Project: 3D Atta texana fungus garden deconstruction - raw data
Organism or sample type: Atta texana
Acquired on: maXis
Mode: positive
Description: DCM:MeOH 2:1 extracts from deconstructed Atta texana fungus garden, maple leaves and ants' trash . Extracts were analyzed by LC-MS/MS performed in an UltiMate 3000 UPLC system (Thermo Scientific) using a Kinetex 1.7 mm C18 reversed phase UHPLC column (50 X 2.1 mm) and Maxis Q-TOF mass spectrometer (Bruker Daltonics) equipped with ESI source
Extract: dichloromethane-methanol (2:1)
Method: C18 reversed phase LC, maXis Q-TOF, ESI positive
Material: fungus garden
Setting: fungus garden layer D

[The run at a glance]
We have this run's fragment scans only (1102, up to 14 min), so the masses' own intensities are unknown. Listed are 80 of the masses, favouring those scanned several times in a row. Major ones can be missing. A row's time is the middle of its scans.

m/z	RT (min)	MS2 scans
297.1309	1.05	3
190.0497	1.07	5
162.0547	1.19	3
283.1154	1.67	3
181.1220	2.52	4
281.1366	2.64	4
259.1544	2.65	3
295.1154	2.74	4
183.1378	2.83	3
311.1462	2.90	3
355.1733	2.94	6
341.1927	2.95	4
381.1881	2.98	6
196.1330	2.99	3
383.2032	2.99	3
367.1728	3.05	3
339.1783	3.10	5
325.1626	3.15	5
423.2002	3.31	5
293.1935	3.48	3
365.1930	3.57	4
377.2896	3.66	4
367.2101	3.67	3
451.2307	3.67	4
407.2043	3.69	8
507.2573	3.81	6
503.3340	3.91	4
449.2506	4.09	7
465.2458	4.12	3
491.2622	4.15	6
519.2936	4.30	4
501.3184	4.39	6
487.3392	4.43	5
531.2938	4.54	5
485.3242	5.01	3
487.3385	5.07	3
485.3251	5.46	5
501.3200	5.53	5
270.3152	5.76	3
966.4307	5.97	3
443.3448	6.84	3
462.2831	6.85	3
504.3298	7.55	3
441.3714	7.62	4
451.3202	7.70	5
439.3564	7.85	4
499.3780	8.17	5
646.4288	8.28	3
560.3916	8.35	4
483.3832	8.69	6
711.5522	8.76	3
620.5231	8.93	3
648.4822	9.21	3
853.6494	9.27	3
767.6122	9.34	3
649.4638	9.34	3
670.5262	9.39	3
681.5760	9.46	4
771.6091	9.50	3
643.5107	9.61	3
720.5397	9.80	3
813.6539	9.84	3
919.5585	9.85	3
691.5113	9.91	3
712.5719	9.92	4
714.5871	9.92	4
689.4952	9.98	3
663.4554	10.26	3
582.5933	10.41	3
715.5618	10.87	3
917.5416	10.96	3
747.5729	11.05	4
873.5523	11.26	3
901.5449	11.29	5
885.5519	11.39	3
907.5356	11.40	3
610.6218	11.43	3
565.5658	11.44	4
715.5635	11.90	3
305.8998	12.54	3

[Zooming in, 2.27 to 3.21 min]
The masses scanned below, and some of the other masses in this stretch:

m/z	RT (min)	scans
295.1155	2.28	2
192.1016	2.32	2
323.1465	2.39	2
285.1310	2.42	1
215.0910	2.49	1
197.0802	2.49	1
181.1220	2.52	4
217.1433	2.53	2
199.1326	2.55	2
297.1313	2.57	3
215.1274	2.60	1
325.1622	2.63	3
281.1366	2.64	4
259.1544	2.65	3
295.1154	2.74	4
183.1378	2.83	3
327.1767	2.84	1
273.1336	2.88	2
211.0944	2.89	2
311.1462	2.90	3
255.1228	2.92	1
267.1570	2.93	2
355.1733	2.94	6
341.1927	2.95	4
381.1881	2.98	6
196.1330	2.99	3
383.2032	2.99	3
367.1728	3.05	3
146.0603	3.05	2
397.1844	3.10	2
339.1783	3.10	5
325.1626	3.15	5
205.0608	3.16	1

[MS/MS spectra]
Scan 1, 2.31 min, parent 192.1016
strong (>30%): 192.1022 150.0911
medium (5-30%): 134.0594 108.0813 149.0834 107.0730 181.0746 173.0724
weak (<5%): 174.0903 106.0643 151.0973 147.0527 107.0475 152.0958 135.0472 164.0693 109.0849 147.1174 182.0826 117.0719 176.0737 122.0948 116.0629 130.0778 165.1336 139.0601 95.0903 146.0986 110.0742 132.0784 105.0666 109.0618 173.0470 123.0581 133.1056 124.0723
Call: The ion is C11H14NO2+. Likely class: Pyridines and derivatives.
Peak assignments:
  106.0643: C7H8N+ (loss of C4H6O2)
  107.0730: C7H9N+•
  108.0813: C7H10N+ (loss of C4H4O2)
  134.0594: C8H8NO+ (loss of C3H6O)
  149.0834: C9H11NO+•
  150.0911: C9H12NO+ (loss of C2H2O)
  174.0903: C11H12NO+ (loss of H2O)
  192.1022: C11H14NO2+ (precursor)

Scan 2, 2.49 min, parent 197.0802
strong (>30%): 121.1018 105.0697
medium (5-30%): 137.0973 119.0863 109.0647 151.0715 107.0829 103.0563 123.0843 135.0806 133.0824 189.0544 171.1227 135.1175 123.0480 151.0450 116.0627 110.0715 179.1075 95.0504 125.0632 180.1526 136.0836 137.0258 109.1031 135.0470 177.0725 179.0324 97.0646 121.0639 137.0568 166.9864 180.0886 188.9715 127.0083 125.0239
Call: The ion is C10H13O4+.
Peak assignments:
  97.0646: C6H9O+
  105.0697: C8H9+ (loss of C2H4O4)
  109.0647: C7H9O+ (loss of C3H4O3)
  119.0863: C9H11+ (loss of CH2O4)
  121.0639: C8H9O+ (loss of C2H4O3)
  125.0239: C6H5O3+ (loss of C4H8O)
  135.0806: C9H11O+ (loss of CH2O3)

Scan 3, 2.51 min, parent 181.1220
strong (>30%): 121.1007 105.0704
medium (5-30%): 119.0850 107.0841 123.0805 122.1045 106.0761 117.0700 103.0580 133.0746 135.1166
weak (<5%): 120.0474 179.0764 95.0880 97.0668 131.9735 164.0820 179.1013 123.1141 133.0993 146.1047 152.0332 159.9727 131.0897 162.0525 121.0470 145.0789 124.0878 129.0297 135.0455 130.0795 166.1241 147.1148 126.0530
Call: The ion is C11H17O2+.
Peak assignments:
  105.0704: C8H9+ (loss of C3H8O2)
  117.0700: C9H9+
  119.0850: C9H11+ (loss of C2H6O2)
  123.0805: C8H11O+ (loss of C3H6O)
  135.1166: C10H15+ (loss of CH2O2)

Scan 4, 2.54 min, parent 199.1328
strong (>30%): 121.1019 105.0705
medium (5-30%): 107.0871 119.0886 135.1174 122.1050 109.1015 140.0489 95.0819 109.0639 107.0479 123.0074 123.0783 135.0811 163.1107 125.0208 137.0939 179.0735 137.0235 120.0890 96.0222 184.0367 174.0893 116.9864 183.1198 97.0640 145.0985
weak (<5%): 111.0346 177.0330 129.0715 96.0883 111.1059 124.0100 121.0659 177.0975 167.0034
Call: The ion is C11H19O3+.
Peak assignments:
  97.0640: C6H9O+
  105.0705: C8H9+
  109.0639: C7H9O+ (loss of C4H10O2)
  109.1015: C8H13+ (loss of C3H6O3)
  135.0811: C9H11O+
  135.1174: C10H15+ (loss of CH2O2 + H2O)
  163.1107: C11H15O+ (loss of 2 H2O)

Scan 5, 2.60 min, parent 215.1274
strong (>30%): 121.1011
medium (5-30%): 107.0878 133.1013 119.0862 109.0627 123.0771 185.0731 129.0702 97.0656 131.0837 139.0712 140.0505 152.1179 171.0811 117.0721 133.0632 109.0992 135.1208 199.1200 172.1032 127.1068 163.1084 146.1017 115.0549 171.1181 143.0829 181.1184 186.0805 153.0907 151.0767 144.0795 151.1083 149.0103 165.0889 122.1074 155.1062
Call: The ion is C11H19O4+.
Peak assignments:
  97.0656: C6H9O+
  115.0549: C9H7+
  119.0862: C9H11+
  129.0702: C10H9+
  153.0907: C9H13O2+ (loss of C2H6O2)
  155.1062: C9H15O2+ (loss of C2H4O2)

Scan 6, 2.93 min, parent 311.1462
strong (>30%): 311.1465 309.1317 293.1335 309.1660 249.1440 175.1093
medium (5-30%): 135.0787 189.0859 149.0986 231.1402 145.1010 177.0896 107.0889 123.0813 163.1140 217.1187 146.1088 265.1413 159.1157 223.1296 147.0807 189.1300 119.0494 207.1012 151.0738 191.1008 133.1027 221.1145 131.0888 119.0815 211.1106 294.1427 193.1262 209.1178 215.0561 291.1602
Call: Ion formula probably C14H24NaO6+.

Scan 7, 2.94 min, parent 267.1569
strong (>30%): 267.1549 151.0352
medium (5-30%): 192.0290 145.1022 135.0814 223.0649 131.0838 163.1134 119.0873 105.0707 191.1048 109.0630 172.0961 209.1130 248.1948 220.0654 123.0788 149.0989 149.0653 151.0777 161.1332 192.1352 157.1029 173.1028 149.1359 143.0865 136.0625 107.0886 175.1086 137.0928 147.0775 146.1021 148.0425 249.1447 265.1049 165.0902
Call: Small ions: 173.1028 C6H13N4O2+.

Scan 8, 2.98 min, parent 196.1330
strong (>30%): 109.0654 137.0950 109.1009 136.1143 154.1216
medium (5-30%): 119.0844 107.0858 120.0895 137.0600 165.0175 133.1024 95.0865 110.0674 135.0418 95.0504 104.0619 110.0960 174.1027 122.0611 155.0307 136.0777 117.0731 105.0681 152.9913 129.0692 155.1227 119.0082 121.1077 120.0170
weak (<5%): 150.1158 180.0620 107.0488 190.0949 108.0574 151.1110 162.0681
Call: Ion formula probably C11H18NO2+. The call may need more than this one scan.
Peak assignments:
  107.0488: C7H7O+ (loss of C4H11NO)
  107.0858: C8H11+ (loss of C3H7NO2)
  109.0654: C7H9O+ (loss of C4H9NO)
  109.1009: C8H13+ (loss of C3H5NO2)
  110.0960: C7H12N+ (loss of C4H6O2)
  119.0844: C9H11+ (loss of C2H7NO2)
  129.0692: C10H9+
  137.0600: C8H9O2+ (loss of C3H9N)
  137.0950: C9H13O+ (loss of C2H5NO)
  151.1110: C10H15O+ (loss of CH3NO)
  154.1216: C9H16NO+ (loss of C2H2O)

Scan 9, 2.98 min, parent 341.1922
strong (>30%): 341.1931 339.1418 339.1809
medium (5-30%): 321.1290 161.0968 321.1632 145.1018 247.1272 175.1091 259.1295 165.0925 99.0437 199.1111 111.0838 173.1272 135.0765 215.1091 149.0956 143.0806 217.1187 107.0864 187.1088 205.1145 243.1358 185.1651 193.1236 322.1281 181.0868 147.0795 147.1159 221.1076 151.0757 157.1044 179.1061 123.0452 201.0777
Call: Small ions: 147.1159 C11H15+, 145.1018 C11H13+, 143.0806 C6H11N2O2+.

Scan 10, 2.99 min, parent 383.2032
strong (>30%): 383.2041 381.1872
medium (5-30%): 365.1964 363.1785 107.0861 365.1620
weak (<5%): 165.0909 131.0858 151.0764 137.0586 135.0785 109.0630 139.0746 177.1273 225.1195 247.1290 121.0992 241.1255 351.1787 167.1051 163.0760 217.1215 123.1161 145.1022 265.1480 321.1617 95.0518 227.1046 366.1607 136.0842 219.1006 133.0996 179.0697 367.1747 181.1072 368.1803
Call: Ion formula probably C18H32NaO7+.

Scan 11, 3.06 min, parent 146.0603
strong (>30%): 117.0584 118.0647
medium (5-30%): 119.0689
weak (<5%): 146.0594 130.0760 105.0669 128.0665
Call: Precursor loses CO to 118.0647. Small ions: 118.0647 C8H8N+.

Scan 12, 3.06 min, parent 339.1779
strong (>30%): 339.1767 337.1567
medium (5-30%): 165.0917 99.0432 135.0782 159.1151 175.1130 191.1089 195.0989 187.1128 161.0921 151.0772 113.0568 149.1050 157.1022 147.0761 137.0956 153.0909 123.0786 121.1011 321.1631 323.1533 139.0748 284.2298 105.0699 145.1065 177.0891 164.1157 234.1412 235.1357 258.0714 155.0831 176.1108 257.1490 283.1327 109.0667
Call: Precursor loses C6H12O6 to 159.1151. Small ions: 161.0921 C6H13N2O3+, 147.0761 C5H11N2O3+, 105.0699 C8H9+.

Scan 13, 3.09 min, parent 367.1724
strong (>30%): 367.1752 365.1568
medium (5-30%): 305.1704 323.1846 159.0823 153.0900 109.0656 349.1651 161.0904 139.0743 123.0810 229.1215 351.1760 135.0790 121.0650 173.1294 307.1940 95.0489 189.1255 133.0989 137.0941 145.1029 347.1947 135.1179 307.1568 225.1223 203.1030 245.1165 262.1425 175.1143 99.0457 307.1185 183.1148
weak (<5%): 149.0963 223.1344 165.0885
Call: Small ions: 149.0963 C10H13O+, 123.0810 C8H11O+, 121.0650 C8H9O+.

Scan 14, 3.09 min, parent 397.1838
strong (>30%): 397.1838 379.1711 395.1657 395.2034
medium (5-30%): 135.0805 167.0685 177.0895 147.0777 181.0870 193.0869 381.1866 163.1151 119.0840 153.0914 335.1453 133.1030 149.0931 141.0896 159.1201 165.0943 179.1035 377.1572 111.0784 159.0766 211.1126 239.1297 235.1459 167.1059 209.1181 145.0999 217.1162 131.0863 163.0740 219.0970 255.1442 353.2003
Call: Ion formula probably C20H29O8+. A better scan would help confirm this.

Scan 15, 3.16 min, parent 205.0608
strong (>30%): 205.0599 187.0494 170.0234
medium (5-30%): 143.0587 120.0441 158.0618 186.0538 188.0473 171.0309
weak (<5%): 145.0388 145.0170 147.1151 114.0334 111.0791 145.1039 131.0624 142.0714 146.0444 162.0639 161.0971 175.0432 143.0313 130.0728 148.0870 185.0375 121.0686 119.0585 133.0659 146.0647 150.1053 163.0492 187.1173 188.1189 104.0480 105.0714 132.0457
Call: Likely formula C10H8N2O3 ([M+H]+, ion C10H9N2O3+). A better scan would help confirm this.
Peak assignments:
  120.0441: C7H6NO+ (loss of C3H3NO2)
  145.0388: C8H5N2O+ (loss of C2H4O2)
  187.0494: C10H7N2O2+ (loss of H2O)
  205.0599: C10H9N2O3+ (precursor)

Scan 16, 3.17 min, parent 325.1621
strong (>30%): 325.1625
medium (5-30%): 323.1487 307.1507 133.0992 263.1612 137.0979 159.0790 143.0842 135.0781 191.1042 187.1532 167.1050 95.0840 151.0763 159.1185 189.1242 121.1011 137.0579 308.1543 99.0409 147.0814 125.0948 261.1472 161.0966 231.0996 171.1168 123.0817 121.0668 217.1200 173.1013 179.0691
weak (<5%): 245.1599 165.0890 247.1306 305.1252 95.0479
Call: Ion formula probably C15H26NaO6+.

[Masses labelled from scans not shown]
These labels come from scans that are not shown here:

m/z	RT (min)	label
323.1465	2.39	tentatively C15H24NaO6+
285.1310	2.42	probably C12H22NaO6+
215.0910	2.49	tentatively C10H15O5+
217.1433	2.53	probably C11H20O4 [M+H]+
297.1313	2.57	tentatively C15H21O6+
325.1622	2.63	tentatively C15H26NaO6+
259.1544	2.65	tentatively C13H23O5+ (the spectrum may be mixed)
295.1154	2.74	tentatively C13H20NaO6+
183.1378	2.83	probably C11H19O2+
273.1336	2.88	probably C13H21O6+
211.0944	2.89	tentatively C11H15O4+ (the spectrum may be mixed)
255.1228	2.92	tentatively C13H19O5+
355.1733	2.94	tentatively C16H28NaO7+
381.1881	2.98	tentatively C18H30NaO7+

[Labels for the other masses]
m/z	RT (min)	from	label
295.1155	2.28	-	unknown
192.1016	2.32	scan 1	C11H14NO2+
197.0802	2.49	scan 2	C10H13O4+
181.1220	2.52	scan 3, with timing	probably [M+H-2H2O]+ of the molecule that gives 217.1433 (C11H20O4)
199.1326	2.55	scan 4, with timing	probably [M+H-H2O]+ of the molecule that gives 217.1433 (C11H20O4)
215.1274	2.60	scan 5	C11H19O4+
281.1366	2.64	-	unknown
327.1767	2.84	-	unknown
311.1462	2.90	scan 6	tentatively C14H24NaO6+
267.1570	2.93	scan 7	unknown
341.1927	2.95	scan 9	unknown
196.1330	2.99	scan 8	tentatively C11H18NO2+
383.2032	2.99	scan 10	tentatively C18H32NaO7+
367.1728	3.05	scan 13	unknown
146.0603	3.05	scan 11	unknown
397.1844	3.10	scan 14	tentatively C20H29O8+
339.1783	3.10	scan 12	unknown
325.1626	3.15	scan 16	tentatively C15H26NaO6+
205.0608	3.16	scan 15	probably C10H8N2O3 [M+H]+

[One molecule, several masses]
- At 2.53 min, 3 masses probably come from one molecule, C11H20O4: 217.1433 [M+H]+, 199.1326 [M+H-H2O]+ and 181.1220 [M+H-2H2O]+.